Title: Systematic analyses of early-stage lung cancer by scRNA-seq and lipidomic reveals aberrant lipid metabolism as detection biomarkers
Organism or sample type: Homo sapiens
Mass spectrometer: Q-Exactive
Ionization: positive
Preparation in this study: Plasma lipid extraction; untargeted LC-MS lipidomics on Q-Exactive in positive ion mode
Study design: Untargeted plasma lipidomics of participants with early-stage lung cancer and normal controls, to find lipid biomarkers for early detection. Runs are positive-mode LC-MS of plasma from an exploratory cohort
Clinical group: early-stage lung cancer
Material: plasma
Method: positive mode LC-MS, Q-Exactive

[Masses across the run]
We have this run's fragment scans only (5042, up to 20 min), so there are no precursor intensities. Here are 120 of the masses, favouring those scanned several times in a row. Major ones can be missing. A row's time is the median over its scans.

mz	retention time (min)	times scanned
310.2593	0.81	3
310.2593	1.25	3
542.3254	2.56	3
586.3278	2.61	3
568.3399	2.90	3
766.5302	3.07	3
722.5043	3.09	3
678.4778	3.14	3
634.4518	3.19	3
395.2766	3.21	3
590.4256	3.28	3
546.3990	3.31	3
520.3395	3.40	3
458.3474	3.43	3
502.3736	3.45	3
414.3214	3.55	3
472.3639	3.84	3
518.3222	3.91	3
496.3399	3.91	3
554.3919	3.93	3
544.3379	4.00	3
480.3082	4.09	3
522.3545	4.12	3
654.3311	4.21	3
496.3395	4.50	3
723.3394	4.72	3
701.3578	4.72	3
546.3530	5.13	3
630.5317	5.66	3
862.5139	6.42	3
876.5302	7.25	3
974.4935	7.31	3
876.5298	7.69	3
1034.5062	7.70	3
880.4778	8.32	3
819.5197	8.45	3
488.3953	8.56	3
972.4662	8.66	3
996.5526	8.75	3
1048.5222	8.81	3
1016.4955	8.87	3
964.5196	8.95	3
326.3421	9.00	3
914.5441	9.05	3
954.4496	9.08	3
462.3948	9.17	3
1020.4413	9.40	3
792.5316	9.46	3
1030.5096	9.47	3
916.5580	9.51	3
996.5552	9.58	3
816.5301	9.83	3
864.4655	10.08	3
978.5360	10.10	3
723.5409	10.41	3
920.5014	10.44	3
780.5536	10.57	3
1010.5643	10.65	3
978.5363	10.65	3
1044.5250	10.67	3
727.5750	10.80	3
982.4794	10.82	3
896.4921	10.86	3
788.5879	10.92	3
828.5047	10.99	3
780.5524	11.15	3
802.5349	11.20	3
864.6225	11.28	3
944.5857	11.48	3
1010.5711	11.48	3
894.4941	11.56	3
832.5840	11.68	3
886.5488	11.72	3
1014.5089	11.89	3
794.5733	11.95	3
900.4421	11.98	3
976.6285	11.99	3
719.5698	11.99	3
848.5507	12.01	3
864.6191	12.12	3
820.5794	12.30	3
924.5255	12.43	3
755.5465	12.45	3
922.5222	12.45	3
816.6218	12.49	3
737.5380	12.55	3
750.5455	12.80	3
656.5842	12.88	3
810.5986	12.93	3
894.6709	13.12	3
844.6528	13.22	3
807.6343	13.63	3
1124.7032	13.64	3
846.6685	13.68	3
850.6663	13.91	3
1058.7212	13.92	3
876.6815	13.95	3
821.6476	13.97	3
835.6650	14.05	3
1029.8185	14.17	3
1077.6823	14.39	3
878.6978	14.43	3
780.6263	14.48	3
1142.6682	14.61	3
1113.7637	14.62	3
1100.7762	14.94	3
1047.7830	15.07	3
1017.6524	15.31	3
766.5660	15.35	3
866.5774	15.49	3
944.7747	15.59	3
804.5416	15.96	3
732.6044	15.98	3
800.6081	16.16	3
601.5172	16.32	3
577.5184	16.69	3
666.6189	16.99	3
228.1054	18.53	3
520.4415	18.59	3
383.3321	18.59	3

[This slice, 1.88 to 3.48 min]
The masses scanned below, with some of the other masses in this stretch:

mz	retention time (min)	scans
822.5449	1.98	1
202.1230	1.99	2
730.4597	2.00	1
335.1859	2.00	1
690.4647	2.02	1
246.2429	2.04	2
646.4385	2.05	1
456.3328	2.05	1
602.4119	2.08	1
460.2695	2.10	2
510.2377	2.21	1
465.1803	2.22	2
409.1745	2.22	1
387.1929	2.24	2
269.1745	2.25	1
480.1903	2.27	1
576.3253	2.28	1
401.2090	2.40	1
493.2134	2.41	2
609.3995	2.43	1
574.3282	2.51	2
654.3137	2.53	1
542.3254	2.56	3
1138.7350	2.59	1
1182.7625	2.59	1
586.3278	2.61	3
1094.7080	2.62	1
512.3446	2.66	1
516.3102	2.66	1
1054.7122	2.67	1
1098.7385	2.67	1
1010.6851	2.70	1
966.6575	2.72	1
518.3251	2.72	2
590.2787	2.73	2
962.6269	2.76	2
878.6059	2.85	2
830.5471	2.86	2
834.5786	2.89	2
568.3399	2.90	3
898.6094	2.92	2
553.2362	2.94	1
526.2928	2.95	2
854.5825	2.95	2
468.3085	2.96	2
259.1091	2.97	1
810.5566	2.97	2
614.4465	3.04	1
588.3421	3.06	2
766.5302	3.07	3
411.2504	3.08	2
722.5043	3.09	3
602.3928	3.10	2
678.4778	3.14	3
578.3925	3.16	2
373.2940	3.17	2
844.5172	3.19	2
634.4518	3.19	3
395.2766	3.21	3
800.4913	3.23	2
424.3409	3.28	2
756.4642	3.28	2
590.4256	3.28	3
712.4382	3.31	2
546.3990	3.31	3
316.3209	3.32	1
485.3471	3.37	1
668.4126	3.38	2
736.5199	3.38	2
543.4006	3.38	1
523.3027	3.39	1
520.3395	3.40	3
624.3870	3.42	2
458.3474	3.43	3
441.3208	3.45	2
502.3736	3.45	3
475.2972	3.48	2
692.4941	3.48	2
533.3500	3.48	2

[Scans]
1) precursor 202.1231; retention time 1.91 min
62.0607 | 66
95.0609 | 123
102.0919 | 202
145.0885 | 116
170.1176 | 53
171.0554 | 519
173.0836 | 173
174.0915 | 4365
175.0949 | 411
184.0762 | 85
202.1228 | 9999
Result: Best ion formula, uncertain: C13H16NO+. (p = 0.58).
Peak assignments: m/z 102.0919 C5H12NO+; m/z 174.0915 C11H12NO+ loss of C2H4; m/z 202.1228 C13H16NO+ (precursor)
Possible structures for C13H15NO [M+H]+ (probability): 6-ethoxy-2,4-dimethylquinoline, CCOc1ccc2nc(C)cc(C)c2c1 0.37; not listed 0.63

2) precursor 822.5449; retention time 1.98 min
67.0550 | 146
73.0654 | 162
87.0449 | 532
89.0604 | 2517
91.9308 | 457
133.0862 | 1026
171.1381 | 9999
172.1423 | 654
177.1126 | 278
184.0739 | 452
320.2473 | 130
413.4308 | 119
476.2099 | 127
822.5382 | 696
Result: Likely CCCCCCCC(=O)OCCOCCOCCOCCOCCOCCOCCOCCOCCOCCOCCOCCOCCOCCOCCO (C38H76O17, [M+NH4]+). (p = 0.72). Class: Fatty Acyls.
Peak assignments: m/z 87.0449 C4H7O2+; m/z 89.0604 C4H9O2+ from *CCOCCO; m/z 133.0862 C6H13O3+ from *CCOCCOCCO; m/z 171.1381 C10H19O2+ from *CCOC(=O)CCCCCCC; m/z 822.5382 C38H80NO17+ (precursor)
Possible structures for C38H76O17 [M+NH4]+ (probability): CCCCCCCC(=O)OCCOCCOCCOCCOCCOCCOCCOCCOCCOCCOCCOCCOCCOCCOCCO 0.72; CCCCC(CC)C(=O)OCCOCCOCCOCCOCCOCCOCCOCCOCCOCCOCCOCCOCCOCCOCCO 0.04; not listed 0.24

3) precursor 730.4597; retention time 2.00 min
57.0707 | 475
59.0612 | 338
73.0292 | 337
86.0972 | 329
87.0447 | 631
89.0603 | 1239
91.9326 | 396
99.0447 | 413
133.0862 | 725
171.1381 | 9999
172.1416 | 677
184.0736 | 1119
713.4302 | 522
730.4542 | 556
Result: C34H68NO15+; most likely C34H64O15 as [M+NH4]+. No structure assigned. (p = 0.89).
Peak assignments: m/z 57.0707 C4H9+; m/z 87.0447 C4H7O2+; m/z 89.0603 C4H9O2+; m/z 99.0447 C5H7O2+; m/z 133.0862 C6H13O3+; m/z 171.1381 C10H19O2+; m/z 730.4542 C34H68NO15+ (precursor)
Possible structures for C34H64O15 [M+NH4]+ (probability): CCCCCCCC(=O)OCCOCCOCCOCCOCCOCCOCCOCCOCCOCCOC(=O)CCCCC(=O)O 0.46; CCCCC(CC)C(=O)OCCOCCOCCOCCOCCOCCOCCOCCOCCOCCOC(=O)CCCCC(=O)O 0.08; not listed 0.46

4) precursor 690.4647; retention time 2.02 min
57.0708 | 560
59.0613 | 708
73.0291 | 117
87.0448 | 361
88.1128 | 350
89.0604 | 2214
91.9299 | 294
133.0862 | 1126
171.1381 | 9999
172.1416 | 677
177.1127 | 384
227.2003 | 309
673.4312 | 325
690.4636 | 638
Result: Likely CCCCCCCC(=O)OCCOCCOCCOCCOCCOCCOCCOCCOCCOCCOCCOCCO (C32H64O14, [M+NH4]+). (p = 0.76). Class: Fatty Acyls.
Peak assignments: m/z 57.0708 C4H9+ from *CCCC; m/z 89.0604 C4H9O2+ from *CCOCCO; m/z 133.0862 C6H13O3+ from *CCOCCOCCO; m/z 171.1381 C10H19O2+ from *CCOC(=O)CCCCCCC; m/z 690.4636 C32H68NO14+ (precursor)
Possible structures for C32H64O14 [M+NH4]+ (probability): CCCCCCCC(=O)OCCOCCOCCOCCOCCOCCOCCOCCOCCOCCOCCOCCO 0.76; not listed 0.24

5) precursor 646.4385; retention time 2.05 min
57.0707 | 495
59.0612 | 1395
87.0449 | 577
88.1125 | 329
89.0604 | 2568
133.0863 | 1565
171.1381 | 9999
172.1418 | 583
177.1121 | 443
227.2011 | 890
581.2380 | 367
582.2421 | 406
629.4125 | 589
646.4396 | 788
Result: Likely CCCCCCCC(=O)OCCOCCOCCOCCOCCOCCOCCOCCOCCOCCOCCO (C30H60O13, [M+NH4]+). (p = 0.71). Class: Fatty Acyls.
Peak assignments: m/z 57.0707 C4H9+ from *CCCC; m/z 87.0449 C4H7O2+; m/z 89.0604 C4H9O2+ from *CCOCCO; m/z 133.0863 C6H13O3+ from *CCOCCOCCO; m/z 171.1381 C10H19O2+ from *CCOC(=O)CCCCCCC; m/z 177.1121 C8H17O4+ from *CCOCCOCCOCCO; m/z 227.2011 C14H27O2+; m/z 629.4125 C30H61O13+ loss of NH3; m/z 646.4396 C30H64NO13+ (precursor)
Possible structures for C30H60O13 [M+NH4]+ (probability): CCCCCCCC(=O)OCCOCCOCCOCCOCCOCCOCCOCCOCCOCCOCCO 0.71; CCCCC(CC)C(=O)OCCOCCOCCOCCOCCOCCOCCOCCOCCOCCOCCO 0.07; not listed 0.22

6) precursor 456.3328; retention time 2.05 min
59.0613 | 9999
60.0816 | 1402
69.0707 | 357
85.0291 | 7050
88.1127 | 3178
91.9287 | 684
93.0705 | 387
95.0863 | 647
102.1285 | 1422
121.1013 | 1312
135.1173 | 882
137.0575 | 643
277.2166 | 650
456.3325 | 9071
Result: [M+H]+ of CAR 18:2;O2, C25H45NO6 (rule-based lipid annotation).
Peak assignments: m/z 60.0816 C3H10N+; m/z 85.0291 C4H5O2+; m/z 88.1127 C5H14N+; m/z 95.0863 C7H11+; m/z 102.1285 C6H16N+; m/z 121.1013 C9H13+; m/z 135.1173 C10H15+; m/z 277.2166 C18H29O2+; m/z 456.3325 C25H46NO6+ (precursor)

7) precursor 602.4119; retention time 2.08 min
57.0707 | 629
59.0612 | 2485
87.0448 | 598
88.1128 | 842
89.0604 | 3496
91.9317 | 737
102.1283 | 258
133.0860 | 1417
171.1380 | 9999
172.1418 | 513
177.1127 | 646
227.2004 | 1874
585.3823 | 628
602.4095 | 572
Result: By mass alone: 89.0604 C4H9O2+, 88.1128 C5H14N+, 87.0448 C4H7O2+, 59.0612 C2H7N2+, 57.0707 C4H9+. Candidate ion formulas, none certain: C29H56N5O8+, score 0.33. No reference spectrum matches.

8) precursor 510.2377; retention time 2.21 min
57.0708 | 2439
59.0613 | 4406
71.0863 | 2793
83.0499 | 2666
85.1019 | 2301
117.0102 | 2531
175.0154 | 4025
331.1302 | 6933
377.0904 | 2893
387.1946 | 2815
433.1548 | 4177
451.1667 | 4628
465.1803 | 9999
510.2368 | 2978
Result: C22H42NO8P2+; most likely C22H38O8P2 as [M+NH4]+. No structure assigned. This scan alone may not settle the call. (p = 0.77).
Peak assignments: m/z 57.0708 C4H9+; m/z 71.0863 C5H11+; m/z 83.0499 C5H7O+; m/z 85.1019 C6H13+; m/z 175.0154 C6H8O4P+; m/z 433.1548 C19H31O7P2+; m/z 451.1667 C19H33O8P2+ loss of C3H9N; m/z 465.1803 C20H35O8P2+ loss of C2H7N; m/z 510.2368 C22H42NO8P2+ (precursor)

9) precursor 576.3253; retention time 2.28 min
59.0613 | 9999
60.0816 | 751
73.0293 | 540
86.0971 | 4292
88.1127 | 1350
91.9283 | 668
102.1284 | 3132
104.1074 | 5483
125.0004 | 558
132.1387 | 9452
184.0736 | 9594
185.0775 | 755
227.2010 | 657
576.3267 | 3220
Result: By mass alone: 132.1387 C7H18NO+, 104.1074 C5H14NO+, 102.1284 C6H16N+, 88.1127 C5H14N+, 86.0971 C5H12N+, 73.0293 C3H5O2+, 60.0816 C3H10N+, 59.0613 C2H7N2+. Formula: undetermined. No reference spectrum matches.

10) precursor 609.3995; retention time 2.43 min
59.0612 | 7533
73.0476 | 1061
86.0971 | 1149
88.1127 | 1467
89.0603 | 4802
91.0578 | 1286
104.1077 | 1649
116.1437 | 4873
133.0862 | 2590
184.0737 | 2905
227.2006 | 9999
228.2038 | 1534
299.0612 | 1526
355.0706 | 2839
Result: By mass alone: 116.1437 C7H18N+, 104.1077 C5H14NO+, 89.0603 C4H9O2+, 88.1127 C5H14N+, 86.0971 C5H12N+, 59.0612 C2H7N2+. Formula: undetermined. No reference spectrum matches.

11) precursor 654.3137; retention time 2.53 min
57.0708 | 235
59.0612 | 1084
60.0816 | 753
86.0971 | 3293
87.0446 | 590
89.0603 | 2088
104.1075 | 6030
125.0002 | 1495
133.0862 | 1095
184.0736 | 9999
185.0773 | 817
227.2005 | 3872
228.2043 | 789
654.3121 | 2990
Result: By mass alone: 104.1075 C5H14NO+, 89.0603 C4H9O2+, 87.0446 C4H7O2+, 86.0971 C5H12N+, 60.0816 C3H10N+, 59.0612 C2H7N2+. Formula: undetermined. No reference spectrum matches.

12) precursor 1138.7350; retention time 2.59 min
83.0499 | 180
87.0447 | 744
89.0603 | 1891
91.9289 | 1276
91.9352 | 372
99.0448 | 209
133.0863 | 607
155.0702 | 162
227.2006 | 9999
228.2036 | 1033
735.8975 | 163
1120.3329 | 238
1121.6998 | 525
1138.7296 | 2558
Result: By mass alone: 89.0603 C4H9O2+, 87.0447 C4H7O2+. Formula: undetermined. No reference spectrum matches.

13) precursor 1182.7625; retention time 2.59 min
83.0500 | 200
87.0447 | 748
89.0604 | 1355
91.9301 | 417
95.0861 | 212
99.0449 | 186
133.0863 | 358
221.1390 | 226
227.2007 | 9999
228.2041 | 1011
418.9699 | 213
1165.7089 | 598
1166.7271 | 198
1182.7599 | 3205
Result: By mass alone: 89.0604 C4H9O2+, 87.0447 C4H7O2+. Formula: undetermined. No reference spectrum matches.

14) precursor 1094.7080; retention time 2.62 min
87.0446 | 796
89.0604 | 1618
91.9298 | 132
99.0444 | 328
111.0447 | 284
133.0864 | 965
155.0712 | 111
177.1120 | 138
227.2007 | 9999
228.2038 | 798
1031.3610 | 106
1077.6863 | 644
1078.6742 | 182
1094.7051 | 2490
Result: By mass alone: 89.0604 C4H9O2+, 87.0446 C4H7O2+. Formula: undetermined. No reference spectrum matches.

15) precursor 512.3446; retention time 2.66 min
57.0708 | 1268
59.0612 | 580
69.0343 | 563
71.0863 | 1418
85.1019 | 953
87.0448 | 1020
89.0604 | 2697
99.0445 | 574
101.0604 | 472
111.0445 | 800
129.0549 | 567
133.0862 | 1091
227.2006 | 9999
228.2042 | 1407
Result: Best ion formula, uncertain: C25H46N5O6+. The call may need more than this one scan. (p = 0.64).
Peak assignments: m/z 57.0708 C4H9+; m/z 59.0612 C2H7N2+; m/z 69.0343 C4H5O+; m/z 71.0863 C5H11+; m/z 85.1019 C6H13+; m/z 87.0448 C4H7O2+; m/z 99.0445 C5H7O2+; m/z 101.0604 C5H9O2+; m/z 111.0445 C6H7O2+; m/z 129.0549 C6H9O3+; m/z 227.2006 C14H27O2+

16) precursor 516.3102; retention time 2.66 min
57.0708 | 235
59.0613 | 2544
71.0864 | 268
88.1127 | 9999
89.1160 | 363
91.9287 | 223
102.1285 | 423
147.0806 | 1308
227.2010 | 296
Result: By mass alone: 88.1127 C5H14N+, 59.0613 C2H7N2+. Candidate ion formulas, none certain: C25H46N3O6S+, score 0.13. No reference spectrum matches.

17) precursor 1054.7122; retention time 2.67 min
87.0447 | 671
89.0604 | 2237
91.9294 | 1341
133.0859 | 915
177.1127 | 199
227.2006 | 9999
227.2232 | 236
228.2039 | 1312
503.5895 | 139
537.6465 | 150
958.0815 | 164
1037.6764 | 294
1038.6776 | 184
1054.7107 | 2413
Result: By mass alone: 89.0604 C4H9O2+, 87.0447 C4H7O2+. Formula: undetermined. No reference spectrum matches.

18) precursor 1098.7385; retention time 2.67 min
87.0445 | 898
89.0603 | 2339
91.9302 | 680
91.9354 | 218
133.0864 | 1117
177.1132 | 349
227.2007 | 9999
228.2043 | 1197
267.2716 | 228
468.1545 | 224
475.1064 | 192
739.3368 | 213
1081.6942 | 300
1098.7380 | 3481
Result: By mass alone: 89.0603 C4H9O2+, 87.0445 C4H7O2+. Formula: undetermined. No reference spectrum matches.

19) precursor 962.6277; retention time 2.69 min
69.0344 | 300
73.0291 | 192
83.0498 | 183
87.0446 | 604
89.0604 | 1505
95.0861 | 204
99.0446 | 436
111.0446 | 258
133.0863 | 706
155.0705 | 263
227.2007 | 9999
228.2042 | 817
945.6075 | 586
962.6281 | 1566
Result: By mass alone: 89.0604 C4H9O2+, 87.0446 C4H7O2+. Formula: undetermined. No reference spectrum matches.

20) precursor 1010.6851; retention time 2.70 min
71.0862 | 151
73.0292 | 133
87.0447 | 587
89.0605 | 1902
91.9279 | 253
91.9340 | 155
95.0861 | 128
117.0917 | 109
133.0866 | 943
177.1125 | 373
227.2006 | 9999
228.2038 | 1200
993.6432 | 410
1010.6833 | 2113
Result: C48H100NO20+; most likely C48H96O20 as [M+NH4]+. No structure assigned. (p = 0.89).
Peak assignments: m/z 87.0447 C4H7O2+; m/z 89.0605 C4H9O2+; m/z 133.0866 C6H13O3+; m/z 227.2006 C14H27O2+; m/z 1010.6833 C48H100NO20+ (precursor)
Possible structures for C48H96O20 [M+NH4]+ (probability): CCCCCCCCCCCC(=O)OCCOCCOCCOCCOCCOCCOCCOCCOCCOCCOCCOCCOCCOCCOCCOCCOCCOCCO (in silico) 0.19; not listed 0.81

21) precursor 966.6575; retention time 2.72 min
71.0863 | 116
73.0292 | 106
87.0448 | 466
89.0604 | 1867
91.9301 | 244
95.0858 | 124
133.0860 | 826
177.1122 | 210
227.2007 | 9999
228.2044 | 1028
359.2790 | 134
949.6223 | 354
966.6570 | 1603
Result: C46H96NO19+; most likely C46H92O19 as [M+NH4]+. No structure assigned. (p = 0.94).
Peak assignments: m/z 87.0448 C4H7O2+; m/z 89.0604 C4H9O2+; m/z 133.0860 C6H13O3+; m/z 227.2007 C14H27O2+; m/z 966.6570 C46H96NO19+ (precursor)
Possible structures for C46H92O19 [M+NH4]+ (probability): CCCCCCCCCCCC(=O)OCCOCCOCCOCCOCCOCCOCCOCCOCCOCCOCCOCCOCCOCCOCCOCCOCCO (in silico) 0.19; not listed 0.81

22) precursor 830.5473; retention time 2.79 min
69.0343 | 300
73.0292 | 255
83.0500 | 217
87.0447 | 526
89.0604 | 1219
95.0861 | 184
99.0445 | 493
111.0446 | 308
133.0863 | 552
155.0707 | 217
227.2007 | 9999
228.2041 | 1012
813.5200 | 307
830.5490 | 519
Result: Best ion formula, uncertain: C40H80NO16+. (p = 0.65).
Peak assignments: m/z 87.0447 C4H7O2+; m/z 89.0604 C4H9O2+; m/z 99.0445 C5H7O2+; m/z 133.0863 C6H13O3+; m/z 227.2007 C14H27O2+; m/z 830.5490 C40H80NO16+ (precursor)

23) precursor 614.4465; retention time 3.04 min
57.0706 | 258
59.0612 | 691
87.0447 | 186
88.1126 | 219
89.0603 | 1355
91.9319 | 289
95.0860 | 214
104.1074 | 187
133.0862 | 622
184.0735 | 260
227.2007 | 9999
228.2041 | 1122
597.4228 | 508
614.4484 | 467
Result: [M+NH4]+ of C30H60O11; a weak lead is CCCCCCCCCCCC(=O)OCCOCCOCCOCCOCCOCCOCCOCCOCCO or something close to it. (p = 0.60). Class: Fatty Acyls.
Peak assignments: m/z 89.0603 C4H9O2+; m/z 133.0862 C6H13O3+; m/z 227.2007 C14H27O2+; m/z 597.4228 C30H61O11+ loss of NH3; m/z 614.4484 C30H64NO11+ (precursor)

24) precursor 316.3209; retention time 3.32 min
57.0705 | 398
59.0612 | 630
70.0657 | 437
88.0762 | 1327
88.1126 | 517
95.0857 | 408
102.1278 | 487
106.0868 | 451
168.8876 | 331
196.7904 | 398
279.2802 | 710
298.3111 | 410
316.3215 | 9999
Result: The ion is C19H42NO2+. (p = 1.00).
Peak assignments: m/z 57.0705 C4H9+; m/z 95.0857 C7H11+; m/z 298.3111 C19H40NO+ loss of H2O; m/z 316.3215 C19H42NO2+ (precursor)

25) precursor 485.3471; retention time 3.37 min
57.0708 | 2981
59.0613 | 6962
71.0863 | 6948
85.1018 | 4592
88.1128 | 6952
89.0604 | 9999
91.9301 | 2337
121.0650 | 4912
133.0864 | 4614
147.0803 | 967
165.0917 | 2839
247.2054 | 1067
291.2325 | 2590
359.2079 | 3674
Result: [M+H]+ of C27H48O7; a weak lead is CCCCCCC(C)(C)c1ccc(OCCOCCOCCOCCOCCOCCO)cc1 or something close to it. (p = 0.52). Class: Benzene and substituted derivatives.
Peak assignments: m/z 57.0708 C4H9+; m/z 71.0863 C5H11+; m/z 85.1018 C6H13+; m/z 121.0650 C8H9O+; m/z 147.0803 C10H11O+; m/z 165.0917 C10H13O2+; m/z 247.2054 C17H27O+; m/z 291.2325 C19H31O2+; m/z 359.2079 C18H31O7+
Possible structures for C27H48O7 [M+H]+ (probability): CCCCCCC(C)(C)c1ccc(OCCOCCOCCOCCOCCOCCO)cc1 0.14; CCCCCCCCCc1ccc(OCCOCCOCCOCCOCCOCCO)cc1 0.12; not listed 0.74

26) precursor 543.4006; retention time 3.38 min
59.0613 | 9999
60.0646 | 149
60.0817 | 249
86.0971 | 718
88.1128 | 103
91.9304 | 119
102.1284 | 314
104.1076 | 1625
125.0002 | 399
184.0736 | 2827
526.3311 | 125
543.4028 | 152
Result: The ion is C29H55N2O7+. Another ion of the same compound would help confirm this. (p = 0.95).
Peak assignments: m/z 59.0613 C2H7N2+; m/z 86.0971 C5H12N+; m/z 104.1076 C5H14NO+; m/z 543.4028 C29H55N2O7+ (precursor)

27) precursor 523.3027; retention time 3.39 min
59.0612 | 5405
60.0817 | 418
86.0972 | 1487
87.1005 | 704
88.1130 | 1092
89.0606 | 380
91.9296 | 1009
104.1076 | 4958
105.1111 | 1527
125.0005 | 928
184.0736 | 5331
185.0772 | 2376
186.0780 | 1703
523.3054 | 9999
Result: Comes out with scan 25, and together they fit one molecule, C27H48O7, as [M+H]+ there and [M+K]+ here. From this scan alone: By mass alone: 104.1076 C5H14NO+, 89.0606 C4H9O2+, 88.1130 C5H14N+, 86.0972 C5H12N+, 60.0817 C3H10N+, 59.0612 C2H7N2+. Formula: undetermined. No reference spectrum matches.

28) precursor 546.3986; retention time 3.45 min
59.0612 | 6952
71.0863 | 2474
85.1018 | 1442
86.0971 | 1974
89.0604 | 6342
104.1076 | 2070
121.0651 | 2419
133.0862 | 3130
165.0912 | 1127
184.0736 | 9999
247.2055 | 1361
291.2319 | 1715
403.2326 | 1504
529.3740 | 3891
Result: Mass differences fit NH3 to 529.3740. By mass alone: 104.1076 C5H14NO+, 89.0604 C4H9O2+, 86.0971 C5H12N+, 85.1018 C6H13+, 71.0863 C5H11+, 59.0612 C2H7N2+. Formula: undetermined. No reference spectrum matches.

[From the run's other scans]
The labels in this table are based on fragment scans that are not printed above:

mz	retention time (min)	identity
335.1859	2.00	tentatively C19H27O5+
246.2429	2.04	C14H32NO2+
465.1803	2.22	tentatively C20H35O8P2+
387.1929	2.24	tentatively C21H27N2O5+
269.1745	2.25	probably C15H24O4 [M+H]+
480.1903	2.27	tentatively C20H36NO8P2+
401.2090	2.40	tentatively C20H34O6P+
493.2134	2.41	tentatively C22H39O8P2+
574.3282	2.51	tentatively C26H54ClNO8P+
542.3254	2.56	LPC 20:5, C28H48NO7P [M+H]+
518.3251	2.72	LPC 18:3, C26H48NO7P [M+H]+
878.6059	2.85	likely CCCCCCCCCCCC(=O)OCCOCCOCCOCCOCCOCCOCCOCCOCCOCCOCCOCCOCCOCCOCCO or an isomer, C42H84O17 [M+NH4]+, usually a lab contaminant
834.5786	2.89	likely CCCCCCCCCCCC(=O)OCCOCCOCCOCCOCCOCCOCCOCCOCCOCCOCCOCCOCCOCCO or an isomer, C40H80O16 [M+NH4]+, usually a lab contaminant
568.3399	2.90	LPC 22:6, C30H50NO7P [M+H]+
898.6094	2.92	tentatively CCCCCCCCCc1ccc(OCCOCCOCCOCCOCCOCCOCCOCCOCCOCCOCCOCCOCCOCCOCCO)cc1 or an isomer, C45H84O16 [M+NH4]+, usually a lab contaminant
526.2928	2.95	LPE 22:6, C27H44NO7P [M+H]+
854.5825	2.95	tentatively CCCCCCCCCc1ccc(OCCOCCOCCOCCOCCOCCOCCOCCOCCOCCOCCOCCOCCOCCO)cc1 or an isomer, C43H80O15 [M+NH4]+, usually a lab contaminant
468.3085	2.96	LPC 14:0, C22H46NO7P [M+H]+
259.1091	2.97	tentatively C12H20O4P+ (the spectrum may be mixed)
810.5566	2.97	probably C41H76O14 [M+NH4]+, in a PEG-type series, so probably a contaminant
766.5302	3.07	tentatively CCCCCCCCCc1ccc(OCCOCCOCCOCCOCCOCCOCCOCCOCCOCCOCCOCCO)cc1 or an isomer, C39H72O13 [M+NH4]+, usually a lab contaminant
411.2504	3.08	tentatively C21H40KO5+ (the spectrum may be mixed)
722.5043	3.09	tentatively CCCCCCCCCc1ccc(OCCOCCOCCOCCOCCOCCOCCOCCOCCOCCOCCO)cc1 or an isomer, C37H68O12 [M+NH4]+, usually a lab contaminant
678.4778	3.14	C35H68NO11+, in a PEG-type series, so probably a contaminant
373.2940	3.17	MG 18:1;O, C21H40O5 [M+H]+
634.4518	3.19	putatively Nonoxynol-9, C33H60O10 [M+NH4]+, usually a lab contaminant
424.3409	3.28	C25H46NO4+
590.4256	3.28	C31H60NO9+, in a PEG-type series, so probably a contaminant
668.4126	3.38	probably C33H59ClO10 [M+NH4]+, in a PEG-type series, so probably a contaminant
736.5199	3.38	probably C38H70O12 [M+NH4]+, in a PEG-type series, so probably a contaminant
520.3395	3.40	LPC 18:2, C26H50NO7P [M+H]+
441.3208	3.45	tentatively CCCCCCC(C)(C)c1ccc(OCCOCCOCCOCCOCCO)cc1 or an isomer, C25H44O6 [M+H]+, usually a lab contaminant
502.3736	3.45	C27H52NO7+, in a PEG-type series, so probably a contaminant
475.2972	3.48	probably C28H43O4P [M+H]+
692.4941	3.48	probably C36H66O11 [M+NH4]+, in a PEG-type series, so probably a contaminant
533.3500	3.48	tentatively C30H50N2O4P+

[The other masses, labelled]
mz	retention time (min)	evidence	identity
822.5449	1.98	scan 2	likely CCCCCCCC(=O)OCCOCCOCCOCCOCCOCCOCCOCCOCCOCCOCCOCCOCCOCCOCCO, C38H76O17 [M+NH4]+, usually a lab contaminant
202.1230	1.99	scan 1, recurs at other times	tentatively C13H16NO+ (perhaps background, or a peak's tail)
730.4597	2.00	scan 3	probably C34H64O15 [M+NH4]+
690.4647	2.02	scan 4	likely CCCCCCCC(=O)OCCOCCOCCOCCOCCOCCOCCOCCOCCOCCOCCOCCO, C32H64O14 [M+NH4]+, usually a lab contaminant
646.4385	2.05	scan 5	likely CCCCCCCC(=O)OCCOCCOCCOCCOCCOCCOCCOCCOCCOCCOCCO, C30H60O13 [M+NH4]+, usually a lab contaminant
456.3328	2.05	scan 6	CAR 18:2;O2, C25H45NO6 [M+H]+
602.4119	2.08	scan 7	not assigned
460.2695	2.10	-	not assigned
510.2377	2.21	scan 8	probably C22H38O8P2 [M+NH4]+
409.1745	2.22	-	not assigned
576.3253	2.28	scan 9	not assigned
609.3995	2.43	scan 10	not assigned
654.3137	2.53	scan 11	not assigned
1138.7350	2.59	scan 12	not assigned
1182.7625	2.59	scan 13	not assigned
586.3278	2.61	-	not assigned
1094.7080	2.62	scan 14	not assigned
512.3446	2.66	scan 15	tentatively C25H46N5O6+
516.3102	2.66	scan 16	not assigned
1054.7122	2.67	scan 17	not assigned
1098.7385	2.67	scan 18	not assigned
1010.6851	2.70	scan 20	probably C48H96O20 [M+NH4]+
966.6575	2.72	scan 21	probably C46H92O19 [M+NH4]+
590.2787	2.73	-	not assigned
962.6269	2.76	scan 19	not assigned
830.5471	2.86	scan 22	tentatively C40H80NO16+
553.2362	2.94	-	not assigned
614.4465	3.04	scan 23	tentatively CCCCCCCCCCCC(=O)OCCOCCOCCOCCOCCOCCOCCOCCOCCO or an isomer, C30H60O11 [M+NH4]+, usually a lab contaminant
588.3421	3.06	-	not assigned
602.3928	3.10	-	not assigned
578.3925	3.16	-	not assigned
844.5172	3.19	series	likely a PEG-type polymer or detergent, in a series with steps of C2H4O
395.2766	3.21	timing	probably [M+Na]+ of the molecule that gives 373.2940 (MG 18:1;O)
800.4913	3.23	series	likely a PEG-type polymer or detergent, in a series with steps of C2H4O
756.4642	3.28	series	likely a PEG-type polymer or detergent, in a series with steps of C2H4O
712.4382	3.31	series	likely a PEG-type polymer or detergent, in a series with steps of C2H4O
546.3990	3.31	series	likely a PEG-type polymer or detergent, in a series with steps of C2H4O
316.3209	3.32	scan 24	C19H42NO2+
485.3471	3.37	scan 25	tentatively CCCCCCC(C)(C)c1ccc(OCCOCCOCCOCCOCCOCCO)cc1 or an isomer, C27H48O7 [M+H]+, usually a lab contaminant
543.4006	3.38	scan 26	probably C29H55N2O7+
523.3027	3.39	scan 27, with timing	probably [M+K]+ of the molecule that gives 485.3471 (tentatively CCCCCCC(C)(C)c1ccc(OCCOCCOCCOCCOCCOCCO)cc1 or an isomer), usually a lab contaminant
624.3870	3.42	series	likely a PEG-type polymer or detergent, in a series with steps of C2H4O
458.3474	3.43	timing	probably [M+NH4]+ of the molecule that gives 441.3208 (tentatively CCCCCCC(C)(C)c1ccc(OCCOCCOCCOCCOCCO)cc1 or an isomer), usually a lab contaminant

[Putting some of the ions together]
- At 3.17 min, 2 masses probably come from one molecule, MG 18:1;O (C21H40O5): 373.2940 [M+H]+ and 395.2766 [M+Na]+.
- At 3.37 min, 2 masses probably come from one molecule, tentatively CCCCCCC(C)(C)c1ccc(OCCOCCOCCOCCOCCOCCO)cc1 or an isomer (C27H48O7), usually a lab contaminant: 485.3471 [M+H]+ and 523.3027 [M+K]+.
- At 3.45 min, 2 masses probably come from one molecule, tentatively CCCCCCC(C)(C)c1ccc(OCCOCCOCCOCCOCCO)cc1 or an isomer (C25H44O6), usually a lab contaminant: 441.3208 [M+H]+ and 458.3474 [M+NH4]+.